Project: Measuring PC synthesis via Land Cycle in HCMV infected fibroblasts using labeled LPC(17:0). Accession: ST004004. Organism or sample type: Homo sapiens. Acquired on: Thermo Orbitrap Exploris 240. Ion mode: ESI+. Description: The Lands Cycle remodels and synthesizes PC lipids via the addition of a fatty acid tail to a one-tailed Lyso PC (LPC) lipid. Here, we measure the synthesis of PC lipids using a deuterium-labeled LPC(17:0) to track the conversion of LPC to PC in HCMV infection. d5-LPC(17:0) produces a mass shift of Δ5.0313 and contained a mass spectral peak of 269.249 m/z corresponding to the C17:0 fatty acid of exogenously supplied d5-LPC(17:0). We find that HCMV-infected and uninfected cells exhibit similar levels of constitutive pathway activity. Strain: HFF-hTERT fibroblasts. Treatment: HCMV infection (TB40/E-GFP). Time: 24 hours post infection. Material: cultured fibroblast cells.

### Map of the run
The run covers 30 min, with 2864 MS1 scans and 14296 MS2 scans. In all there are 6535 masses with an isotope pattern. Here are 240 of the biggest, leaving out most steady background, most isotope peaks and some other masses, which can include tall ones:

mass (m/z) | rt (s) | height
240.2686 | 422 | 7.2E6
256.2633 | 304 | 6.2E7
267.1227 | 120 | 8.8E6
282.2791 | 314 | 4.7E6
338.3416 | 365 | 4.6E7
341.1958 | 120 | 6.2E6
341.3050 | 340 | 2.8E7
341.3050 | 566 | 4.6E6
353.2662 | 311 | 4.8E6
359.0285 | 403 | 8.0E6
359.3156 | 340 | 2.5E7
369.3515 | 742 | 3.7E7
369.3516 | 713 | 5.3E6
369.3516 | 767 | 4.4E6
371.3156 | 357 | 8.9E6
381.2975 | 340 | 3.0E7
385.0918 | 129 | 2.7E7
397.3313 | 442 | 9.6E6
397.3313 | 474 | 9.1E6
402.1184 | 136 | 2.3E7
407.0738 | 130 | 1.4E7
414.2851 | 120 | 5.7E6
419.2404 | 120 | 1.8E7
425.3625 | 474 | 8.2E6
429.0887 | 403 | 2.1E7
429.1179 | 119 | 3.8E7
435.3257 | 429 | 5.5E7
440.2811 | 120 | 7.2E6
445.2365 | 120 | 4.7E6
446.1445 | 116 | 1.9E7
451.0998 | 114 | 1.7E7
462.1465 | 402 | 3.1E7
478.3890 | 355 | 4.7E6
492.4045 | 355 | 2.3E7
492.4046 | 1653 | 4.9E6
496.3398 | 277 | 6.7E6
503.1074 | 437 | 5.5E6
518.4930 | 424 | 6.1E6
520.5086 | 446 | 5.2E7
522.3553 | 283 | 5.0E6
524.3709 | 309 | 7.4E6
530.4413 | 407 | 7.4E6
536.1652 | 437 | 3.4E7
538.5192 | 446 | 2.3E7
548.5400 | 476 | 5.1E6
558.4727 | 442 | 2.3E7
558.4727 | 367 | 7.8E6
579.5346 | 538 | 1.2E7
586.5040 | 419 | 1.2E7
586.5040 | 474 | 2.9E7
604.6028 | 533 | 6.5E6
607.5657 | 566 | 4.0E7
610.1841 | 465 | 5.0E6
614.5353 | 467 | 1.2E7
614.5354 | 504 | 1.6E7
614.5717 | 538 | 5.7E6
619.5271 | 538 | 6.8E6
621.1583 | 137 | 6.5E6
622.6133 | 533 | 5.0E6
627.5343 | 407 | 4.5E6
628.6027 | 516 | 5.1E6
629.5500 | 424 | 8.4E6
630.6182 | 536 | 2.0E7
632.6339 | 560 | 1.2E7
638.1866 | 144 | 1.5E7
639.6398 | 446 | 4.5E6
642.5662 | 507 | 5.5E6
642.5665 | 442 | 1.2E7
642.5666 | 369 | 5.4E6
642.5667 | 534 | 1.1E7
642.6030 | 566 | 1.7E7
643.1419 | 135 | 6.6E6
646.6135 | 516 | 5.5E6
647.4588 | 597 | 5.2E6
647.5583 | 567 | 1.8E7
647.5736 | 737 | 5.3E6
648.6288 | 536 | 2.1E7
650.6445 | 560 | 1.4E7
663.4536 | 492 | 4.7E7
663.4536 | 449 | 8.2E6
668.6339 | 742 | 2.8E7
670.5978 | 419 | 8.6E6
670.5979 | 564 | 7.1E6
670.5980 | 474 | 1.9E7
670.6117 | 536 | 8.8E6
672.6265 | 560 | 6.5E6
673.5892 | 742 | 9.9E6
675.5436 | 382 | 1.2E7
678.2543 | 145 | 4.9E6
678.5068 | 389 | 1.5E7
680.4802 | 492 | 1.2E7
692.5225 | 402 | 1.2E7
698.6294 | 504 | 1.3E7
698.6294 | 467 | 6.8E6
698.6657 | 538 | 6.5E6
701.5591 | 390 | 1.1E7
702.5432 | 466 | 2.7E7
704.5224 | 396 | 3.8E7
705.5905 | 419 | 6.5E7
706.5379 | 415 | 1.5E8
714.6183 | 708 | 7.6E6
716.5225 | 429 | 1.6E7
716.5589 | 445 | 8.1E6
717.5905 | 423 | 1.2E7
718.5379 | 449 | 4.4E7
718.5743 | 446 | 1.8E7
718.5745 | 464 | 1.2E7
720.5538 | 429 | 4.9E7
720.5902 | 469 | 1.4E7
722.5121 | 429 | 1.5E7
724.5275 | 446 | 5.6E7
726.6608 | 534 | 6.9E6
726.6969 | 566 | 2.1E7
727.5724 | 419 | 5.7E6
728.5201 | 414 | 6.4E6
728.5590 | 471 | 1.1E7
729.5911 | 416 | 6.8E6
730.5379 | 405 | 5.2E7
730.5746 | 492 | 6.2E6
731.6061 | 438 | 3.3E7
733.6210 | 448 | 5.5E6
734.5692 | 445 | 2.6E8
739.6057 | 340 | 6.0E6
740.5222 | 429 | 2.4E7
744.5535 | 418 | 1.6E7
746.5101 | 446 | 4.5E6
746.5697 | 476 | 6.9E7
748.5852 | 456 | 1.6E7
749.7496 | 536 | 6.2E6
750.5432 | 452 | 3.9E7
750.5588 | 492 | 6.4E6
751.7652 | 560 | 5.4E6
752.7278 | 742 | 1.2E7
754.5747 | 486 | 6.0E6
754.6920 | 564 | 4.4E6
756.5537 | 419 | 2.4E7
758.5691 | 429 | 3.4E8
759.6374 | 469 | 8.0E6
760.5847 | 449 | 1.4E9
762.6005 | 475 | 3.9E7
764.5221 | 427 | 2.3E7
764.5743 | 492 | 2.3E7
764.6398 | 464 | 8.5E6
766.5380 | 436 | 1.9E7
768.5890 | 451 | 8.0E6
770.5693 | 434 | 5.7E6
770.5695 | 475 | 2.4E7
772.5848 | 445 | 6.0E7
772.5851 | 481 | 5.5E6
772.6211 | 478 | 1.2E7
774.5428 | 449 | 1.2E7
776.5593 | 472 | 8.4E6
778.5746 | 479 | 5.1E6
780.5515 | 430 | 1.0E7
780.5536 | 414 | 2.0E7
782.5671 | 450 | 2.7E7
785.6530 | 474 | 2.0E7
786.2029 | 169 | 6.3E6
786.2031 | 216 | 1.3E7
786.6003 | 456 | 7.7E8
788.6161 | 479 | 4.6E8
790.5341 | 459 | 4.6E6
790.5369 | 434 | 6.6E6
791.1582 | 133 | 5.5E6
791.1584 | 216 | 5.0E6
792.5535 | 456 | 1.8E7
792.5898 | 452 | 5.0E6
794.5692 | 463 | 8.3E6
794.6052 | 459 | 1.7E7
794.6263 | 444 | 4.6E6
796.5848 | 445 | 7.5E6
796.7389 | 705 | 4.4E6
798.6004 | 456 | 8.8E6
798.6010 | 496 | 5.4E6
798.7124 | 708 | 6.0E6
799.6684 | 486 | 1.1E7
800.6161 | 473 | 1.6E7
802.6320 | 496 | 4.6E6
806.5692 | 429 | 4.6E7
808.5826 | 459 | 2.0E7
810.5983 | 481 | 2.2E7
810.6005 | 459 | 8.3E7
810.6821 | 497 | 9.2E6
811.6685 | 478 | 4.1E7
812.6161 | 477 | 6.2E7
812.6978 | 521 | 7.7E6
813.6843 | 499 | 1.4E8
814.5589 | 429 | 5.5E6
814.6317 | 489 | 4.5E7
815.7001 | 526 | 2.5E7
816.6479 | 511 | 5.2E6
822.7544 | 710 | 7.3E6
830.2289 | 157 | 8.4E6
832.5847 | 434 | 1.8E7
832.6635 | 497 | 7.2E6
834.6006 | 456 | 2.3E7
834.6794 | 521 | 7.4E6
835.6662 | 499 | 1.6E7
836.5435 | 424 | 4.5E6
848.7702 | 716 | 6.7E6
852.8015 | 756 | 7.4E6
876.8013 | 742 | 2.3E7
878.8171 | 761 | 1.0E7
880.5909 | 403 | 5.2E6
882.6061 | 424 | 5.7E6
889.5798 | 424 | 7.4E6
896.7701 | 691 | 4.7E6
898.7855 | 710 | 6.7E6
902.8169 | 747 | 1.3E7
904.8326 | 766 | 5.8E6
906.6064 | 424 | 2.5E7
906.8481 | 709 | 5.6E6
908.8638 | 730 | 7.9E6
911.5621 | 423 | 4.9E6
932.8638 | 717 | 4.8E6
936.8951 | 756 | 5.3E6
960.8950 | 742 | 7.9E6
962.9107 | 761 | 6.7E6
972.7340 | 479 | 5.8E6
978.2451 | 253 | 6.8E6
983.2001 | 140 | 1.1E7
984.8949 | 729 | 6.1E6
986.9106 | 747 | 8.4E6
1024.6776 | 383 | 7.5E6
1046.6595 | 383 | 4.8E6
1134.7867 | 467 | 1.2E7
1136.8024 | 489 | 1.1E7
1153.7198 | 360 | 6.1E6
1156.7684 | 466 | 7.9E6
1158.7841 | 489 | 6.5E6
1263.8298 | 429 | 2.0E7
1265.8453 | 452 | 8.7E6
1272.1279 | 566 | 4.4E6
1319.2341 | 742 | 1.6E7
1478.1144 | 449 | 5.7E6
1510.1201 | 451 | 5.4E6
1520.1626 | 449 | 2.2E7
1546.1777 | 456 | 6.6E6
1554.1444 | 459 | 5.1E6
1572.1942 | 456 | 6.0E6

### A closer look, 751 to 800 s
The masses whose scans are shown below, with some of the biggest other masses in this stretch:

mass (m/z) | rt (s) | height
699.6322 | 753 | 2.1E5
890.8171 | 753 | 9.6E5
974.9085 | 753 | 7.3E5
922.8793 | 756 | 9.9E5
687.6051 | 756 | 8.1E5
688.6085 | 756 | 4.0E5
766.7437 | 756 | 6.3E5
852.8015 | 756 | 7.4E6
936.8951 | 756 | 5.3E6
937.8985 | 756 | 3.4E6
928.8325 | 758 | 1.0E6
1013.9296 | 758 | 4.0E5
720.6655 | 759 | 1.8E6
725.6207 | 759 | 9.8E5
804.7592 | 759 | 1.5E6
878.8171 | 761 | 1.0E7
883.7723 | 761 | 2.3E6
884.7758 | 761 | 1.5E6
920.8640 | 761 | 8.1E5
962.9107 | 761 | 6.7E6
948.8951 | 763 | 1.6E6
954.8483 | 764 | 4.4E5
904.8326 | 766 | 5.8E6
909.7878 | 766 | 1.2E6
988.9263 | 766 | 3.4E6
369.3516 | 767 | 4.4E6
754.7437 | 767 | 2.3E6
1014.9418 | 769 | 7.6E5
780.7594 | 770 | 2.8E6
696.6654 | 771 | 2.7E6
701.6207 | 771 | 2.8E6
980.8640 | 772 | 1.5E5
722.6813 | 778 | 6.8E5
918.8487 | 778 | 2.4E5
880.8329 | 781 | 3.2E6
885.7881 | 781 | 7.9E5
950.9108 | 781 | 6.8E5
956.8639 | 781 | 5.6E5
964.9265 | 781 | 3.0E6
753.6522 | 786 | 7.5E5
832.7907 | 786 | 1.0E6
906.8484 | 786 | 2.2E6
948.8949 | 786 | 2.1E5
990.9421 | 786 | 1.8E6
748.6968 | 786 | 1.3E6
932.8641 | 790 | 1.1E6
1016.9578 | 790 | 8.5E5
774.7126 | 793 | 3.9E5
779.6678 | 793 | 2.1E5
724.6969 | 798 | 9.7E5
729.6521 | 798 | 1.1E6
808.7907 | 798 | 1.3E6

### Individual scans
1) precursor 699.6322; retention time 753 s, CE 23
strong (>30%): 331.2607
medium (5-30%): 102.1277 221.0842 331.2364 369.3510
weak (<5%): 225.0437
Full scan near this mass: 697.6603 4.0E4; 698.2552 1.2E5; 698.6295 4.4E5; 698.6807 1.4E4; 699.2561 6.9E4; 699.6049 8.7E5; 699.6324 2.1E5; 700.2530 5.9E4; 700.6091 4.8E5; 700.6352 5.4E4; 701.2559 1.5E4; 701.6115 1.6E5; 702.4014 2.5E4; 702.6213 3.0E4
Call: Ion formula C42H84NO6+; adduct and structure open. The selected precursor is its M+1 isotope peak. The spectrum may be mixed.

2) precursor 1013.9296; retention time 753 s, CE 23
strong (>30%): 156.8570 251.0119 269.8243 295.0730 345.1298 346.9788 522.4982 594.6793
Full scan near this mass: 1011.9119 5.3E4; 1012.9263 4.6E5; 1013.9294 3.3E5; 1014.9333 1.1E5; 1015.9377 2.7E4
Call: Tentative composition C65H122NO6+. The selected precursor is its M+1 isotope peak.

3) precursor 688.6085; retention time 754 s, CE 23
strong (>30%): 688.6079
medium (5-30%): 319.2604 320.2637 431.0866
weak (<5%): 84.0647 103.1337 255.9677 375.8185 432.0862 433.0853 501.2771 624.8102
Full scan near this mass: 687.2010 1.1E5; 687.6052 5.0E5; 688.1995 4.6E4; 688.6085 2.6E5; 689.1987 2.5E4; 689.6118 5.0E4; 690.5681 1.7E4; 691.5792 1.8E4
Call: Tentative composition C46H80NaO2+. The selected precursor is its M+1 isotope peak.

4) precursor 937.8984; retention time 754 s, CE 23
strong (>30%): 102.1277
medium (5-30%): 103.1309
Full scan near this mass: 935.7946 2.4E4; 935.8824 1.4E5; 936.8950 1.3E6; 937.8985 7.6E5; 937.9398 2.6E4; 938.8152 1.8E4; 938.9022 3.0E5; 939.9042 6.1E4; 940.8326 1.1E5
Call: Ion formula C59H118NO6+; adduct and structure open. Likely class: Glycerolipids. The selected precursor is its M+1 isotope peak.

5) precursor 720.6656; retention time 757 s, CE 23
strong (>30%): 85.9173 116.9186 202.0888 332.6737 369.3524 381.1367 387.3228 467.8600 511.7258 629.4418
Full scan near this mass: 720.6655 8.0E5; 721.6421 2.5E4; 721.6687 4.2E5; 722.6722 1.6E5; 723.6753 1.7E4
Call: CE 22:3, C49H82O2, [M+NH4]+; cholesteryl ester by its class-specific fragments.
Fragment ions: 369.3524 = C27H45+

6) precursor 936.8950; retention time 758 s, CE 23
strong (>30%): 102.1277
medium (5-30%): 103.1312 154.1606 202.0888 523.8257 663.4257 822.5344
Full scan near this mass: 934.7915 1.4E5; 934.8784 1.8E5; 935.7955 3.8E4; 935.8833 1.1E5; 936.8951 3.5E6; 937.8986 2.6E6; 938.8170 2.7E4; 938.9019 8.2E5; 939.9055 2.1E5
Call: Ion formula C59H118NO6+; adduct and structure open. Likely class: Glycerolipids.

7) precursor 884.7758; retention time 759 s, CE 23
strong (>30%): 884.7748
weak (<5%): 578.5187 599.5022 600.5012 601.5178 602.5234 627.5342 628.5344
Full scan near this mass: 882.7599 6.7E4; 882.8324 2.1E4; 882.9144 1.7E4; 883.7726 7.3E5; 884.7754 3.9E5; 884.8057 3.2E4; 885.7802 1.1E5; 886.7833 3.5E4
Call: Ion formula C55H104NaO6+; adduct and structure open. The selected precursor is its M+1 isotope peak.

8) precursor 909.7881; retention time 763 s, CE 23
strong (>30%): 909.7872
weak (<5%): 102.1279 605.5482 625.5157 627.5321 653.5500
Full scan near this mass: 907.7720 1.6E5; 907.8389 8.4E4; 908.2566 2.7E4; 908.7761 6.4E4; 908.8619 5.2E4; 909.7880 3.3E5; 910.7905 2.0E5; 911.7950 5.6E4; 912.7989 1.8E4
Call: Tentative composition C57H106NaO6+.
Fragment ions: 605.5482 = C37H74NaO4+; 625.5157 = C39H70NaO4+; 627.5321 = C39H72NaO4+; 909.7872 = precursor

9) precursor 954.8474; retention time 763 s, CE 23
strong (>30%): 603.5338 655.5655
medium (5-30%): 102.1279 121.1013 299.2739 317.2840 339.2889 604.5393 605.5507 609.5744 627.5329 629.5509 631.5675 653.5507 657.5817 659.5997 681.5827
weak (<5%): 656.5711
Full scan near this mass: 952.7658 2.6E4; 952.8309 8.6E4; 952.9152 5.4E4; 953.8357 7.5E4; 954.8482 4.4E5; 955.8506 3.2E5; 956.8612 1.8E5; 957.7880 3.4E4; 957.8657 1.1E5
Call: triacylglycerol; TG 58:5; C61H108O6; [M+NH4]+.
Fragment ions: 102.1279 = C6H16N+; 121.1013 = C9H13+; 299.2739 = C22H35+; 317.2840 = C22H37O+; 339.2889 = C21H39O3+; 603.5338 = C39H71O4+; 605.5507 = C39H73O4+; 627.5329 = C41H71O4+; 629.5509 = C41H73O4+; 631.5675 = C41H75O4+; 653.5507 = C43H73O4+; 655.5655 = C43H75O4+; 657.5817 = C43H77O4+; 681.5827 = C45H77O4+

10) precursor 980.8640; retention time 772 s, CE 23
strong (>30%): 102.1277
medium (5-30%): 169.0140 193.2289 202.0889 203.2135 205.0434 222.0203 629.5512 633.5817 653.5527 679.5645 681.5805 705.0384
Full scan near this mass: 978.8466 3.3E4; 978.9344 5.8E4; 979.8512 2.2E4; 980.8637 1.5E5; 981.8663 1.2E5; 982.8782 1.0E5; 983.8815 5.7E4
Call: Ion formula C63H114NO6+; adduct and structure open. Likely class: Glycerolipids.
Fragment ions: 169.0140 = C7H5O5+; 629.5512 = C41H73O4+; 633.5817 = C41H77O4+; 679.5645 = C45H75O4+; 681.5805 = C45H77O4+

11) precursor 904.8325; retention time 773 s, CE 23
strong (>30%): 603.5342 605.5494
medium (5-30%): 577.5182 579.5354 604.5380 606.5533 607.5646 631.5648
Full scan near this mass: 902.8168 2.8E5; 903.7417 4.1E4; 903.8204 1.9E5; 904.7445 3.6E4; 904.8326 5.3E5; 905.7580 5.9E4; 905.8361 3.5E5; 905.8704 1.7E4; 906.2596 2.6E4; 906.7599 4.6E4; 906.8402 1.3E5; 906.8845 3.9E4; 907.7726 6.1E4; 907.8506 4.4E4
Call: [M+NH4]+ of TG 54:2, C57H106O6 (rule-based lipid annotation).
Fragment ions: 577.5182 = C37H69O4+; 579.5354 = C37H71O4+; 603.5342 = C39H71O4+; 605.5494 = C39H73O4+; 607.5646 = C39H75O4+; 631.5648 = C41H75O4+

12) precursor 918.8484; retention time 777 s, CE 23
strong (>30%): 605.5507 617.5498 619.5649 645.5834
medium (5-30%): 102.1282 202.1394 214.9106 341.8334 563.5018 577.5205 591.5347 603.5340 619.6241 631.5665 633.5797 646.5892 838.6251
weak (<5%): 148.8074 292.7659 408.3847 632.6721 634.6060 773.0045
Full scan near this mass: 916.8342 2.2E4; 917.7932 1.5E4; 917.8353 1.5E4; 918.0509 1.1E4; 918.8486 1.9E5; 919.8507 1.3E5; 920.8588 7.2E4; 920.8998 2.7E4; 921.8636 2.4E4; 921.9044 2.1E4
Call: [M+NH4]+ of TG 55:2, C58H108O6 (rule-based lipid annotation).
Fragment ions: 102.1282 = C6H16N+; 408.3847 = C26H50NO2+; 563.5018 = C36H67O4+; 577.5205 = C37H69O4+; 591.5347 = C38H71O4+; 603.5340 = C39H71O4+; 605.5507 = C39H73O4+; 617.5498 = C40H73O4+; 619.5649 = C40H75O4+; 631.5665 = C41H75O4+; 633.5797 = C41H77O4+

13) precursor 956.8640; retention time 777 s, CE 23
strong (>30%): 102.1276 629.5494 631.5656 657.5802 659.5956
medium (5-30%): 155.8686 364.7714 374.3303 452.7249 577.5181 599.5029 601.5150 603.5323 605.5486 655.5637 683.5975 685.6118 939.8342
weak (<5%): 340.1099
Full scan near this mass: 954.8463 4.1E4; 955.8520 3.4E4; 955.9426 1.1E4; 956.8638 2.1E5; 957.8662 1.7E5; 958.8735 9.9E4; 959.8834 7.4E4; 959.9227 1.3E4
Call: Ion formula C61H114NO6+; adduct and structure open. Likely class: Glycerolipids.
Fragment ions: 577.5181 = C37H69O4+; 599.5029 = C39H67O4+; 605.5486 = C39H73O4+; 629.5494 = C41H73O4+; 631.5656 = C41H75O4+; 657.5802 = C43H77O4+; 659.5956 = C43H79O4+; 683.5975 = C45H79O4+; 685.6118 = C45H81O4+

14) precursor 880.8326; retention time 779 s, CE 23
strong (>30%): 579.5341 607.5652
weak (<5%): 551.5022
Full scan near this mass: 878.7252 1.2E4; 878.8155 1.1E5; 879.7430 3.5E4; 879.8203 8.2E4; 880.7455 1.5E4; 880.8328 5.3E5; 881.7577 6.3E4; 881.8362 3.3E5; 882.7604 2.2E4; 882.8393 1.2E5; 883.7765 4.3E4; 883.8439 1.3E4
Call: triacylglycerol; TG 52:0; C55H106O6; [M+NH4]+.
Fragment ions: 551.5022 = C35H67O4+; 579.5341 = C37H71O4+; 607.5652 = C39H75O4+

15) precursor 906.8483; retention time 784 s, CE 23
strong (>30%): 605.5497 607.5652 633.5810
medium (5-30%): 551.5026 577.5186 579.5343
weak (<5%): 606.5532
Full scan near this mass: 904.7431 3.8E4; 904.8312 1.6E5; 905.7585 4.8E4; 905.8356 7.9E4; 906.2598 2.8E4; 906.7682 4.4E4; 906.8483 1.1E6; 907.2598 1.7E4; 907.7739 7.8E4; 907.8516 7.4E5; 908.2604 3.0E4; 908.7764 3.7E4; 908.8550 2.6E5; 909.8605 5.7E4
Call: [M+NH4]+ of TG 54:1, C57H108O6 (rule-based lipid annotation).
Fragment ions: 551.5026 = C35H67O4+; 577.5186 = C37H69O4+; 579.5343 = C37H71O4+; 605.5497 = C39H73O4+; 607.5652 = C39H75O4+; 633.5810 = C41H77O4+

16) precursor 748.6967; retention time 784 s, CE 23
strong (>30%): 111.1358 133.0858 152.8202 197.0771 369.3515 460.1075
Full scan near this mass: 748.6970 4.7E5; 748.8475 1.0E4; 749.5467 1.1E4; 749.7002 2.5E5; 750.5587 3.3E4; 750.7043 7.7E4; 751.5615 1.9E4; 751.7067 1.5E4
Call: Fragments are those of a cholesteryl ester. Mass fits CE 24:3, C51H86O2, as [M+NH4]+.
Fragment ions: 369.3515 = C27H45+

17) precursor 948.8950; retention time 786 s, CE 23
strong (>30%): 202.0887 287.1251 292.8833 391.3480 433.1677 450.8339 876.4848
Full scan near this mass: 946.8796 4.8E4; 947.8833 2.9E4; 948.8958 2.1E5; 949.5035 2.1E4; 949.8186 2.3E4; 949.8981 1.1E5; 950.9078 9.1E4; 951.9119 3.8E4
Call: Tentative composition C60H118NO6+. Some main peaks are unassigned, so the spectrum may be mixed.

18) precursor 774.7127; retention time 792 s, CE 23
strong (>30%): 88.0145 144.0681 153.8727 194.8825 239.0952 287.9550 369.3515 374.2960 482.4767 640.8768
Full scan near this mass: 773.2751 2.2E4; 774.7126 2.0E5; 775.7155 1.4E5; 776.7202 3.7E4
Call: Tentative composition C53H92NO2+. This scan alone may not settle the call.

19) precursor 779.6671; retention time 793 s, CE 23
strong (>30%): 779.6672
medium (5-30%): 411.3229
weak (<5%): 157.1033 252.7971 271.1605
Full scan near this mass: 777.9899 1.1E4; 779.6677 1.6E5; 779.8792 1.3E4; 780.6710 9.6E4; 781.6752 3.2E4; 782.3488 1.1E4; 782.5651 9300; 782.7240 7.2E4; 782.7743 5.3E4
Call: Tentatively the lipid CE 26:4 (C53H88O2, [M+Na]+). Another ion of the same compound would help confirm this.
Fragment ions: 411.3229 = C26H44NaO2+; 779.6672 = precursor

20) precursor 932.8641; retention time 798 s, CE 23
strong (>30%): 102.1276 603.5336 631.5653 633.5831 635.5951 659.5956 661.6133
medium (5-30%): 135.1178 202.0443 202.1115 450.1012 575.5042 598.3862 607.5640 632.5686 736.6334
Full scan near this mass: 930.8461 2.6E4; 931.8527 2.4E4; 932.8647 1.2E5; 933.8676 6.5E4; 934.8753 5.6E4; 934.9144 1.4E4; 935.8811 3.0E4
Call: Ion formula C59H114NO6+; adduct and structure open. Likely class: Glycerolipids.
Fragment ions: 575.5042 = C37H67O4+; 603.5336 = C39H71O4+; 607.5640 = C39H75O4+; 631.5653 = C41H75O4+; 633.5831 = C41H77O4+; 659.5956 = C43H79O4+; 661.6133 = C43H81O4+

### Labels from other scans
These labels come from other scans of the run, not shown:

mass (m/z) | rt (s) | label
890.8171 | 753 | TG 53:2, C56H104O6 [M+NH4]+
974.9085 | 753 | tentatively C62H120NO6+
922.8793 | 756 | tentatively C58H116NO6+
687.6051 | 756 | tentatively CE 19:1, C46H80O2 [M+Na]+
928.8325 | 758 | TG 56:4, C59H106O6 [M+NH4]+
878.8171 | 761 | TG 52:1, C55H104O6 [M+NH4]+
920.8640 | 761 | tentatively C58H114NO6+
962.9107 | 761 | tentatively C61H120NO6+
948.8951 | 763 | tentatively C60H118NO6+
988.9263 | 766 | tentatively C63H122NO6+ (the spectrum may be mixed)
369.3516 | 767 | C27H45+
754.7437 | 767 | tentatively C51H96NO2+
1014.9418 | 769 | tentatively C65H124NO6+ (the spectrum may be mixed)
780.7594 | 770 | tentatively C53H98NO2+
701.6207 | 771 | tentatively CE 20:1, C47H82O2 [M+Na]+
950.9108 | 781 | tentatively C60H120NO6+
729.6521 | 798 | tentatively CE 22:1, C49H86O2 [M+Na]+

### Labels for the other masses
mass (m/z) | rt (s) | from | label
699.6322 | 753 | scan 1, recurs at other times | perhaps an isotope peak of C42H84NO6+ (perhaps background, or a peak's tail)
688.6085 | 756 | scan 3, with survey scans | probably an isotope peak of 687.6051
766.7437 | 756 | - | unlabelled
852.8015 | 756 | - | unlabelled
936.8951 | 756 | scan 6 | C59H118NO6+
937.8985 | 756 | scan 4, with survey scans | probably an isotope peak of 936.8951
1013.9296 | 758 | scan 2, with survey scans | probably an isotope peak of 1012.9262
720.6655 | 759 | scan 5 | CE 22:3, C49H82O2 [M+NH4]+
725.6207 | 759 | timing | probably [M+Na]+ of the molecule that gives 720.6655 (CE 22:3)
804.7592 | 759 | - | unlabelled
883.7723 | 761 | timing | probably [M+Na]+ of the molecule that gives 878.8171 (TG 52:1)
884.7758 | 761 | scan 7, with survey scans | probably an isotope peak of 883.7723
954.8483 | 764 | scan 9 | TG 58:5, C61H108O6 [M+NH4]+
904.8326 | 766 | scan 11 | TG 54:2, C57H106O6 [M+NH4]+
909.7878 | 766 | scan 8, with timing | probably [M+Na]+ of the molecule that gives 904.8326 (TG 54:2)
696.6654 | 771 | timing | probably [M+NH4]+ of the molecule that gives 701.6207 (tentatively CE 20:1)
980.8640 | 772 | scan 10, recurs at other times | C63H114NO6+ (perhaps background, or a peak's tail)
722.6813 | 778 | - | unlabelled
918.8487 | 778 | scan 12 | TG 55:2, C58H108O6 [M+NH4]+
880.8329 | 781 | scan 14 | TG 52:0, C55H106O6 [M+NH4]+
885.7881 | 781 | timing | probably [M+Na]+ of the molecule that gives 880.8329 (TG 52:0)
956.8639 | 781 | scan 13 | C61H114NO6+
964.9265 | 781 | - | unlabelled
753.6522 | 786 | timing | probably [M+Na]+ of the molecule that gives 748.6968 (CE 24:3)
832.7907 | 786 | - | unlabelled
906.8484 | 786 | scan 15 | TG 54:1, C57H108O6 [M+NH4]+
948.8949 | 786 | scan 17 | tentatively C60H118NO6+ (the spectrum may be mixed)
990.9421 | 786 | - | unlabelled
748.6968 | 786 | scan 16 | CE 24:3, C51H86O2 [M+NH4]+
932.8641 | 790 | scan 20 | C59H114NO6+
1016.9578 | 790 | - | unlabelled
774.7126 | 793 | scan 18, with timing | probably [M+NH4]+ of the molecule that gives 779.6678 (tentatively CE 26:4)
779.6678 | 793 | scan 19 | tentatively CE 26:4, C53H88O2 [M+Na]+
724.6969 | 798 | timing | probably [M+NH4]+ of the molecule that gives 729.6521 (tentatively CE 22:1)
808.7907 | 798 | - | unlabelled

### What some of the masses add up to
- At 759 s, 2 masses probably come from one molecule, CE 22:3 (C49H82O2): 720.6655 [M+NH4]+ and 725.6207 [M+Na]+.
- At 761 s, 2 masses probably come from one molecule, TG 52:1 (C55H104O6): 878.8171 [M+NH4]+ and 883.7723 [M+Na]+.
- At 766 s, 2 masses probably come from one molecule, TG 54:2 (C57H106O6): 904.8326 [M+NH4]+ and 909.7878 [M+Na]+.
- At 771 s, 2 masses probably come from one molecule, tentatively CE 20:1 (C47H82O2): 701.6207 [M+Na]+ and 696.6654 [M+NH4]+.
- At 781 s, 2 masses probably come from one molecule, TG 52:0 (C55H106O6): 880.8329 [M+NH4]+ and 885.7881 [M+Na]+.
- At 786 s, 2 masses probably come from one molecule, CE 24:3 (C51H86O2): 748.6968 [M+NH4]+ and 753.6522 [M+Na]+.
- At 793 s, 2 masses probably come from one molecule, tentatively CE 26:4 (C53H88O2): 779.6678 [M+Na]+ and 774.7126 [M+NH4]+.
- At 798 s, 2 masses probably come from one molecule, tentatively CE 22:1 (C49H86O2): 729.6521 [M+Na]+ and 724.6969 [M+NH4]+.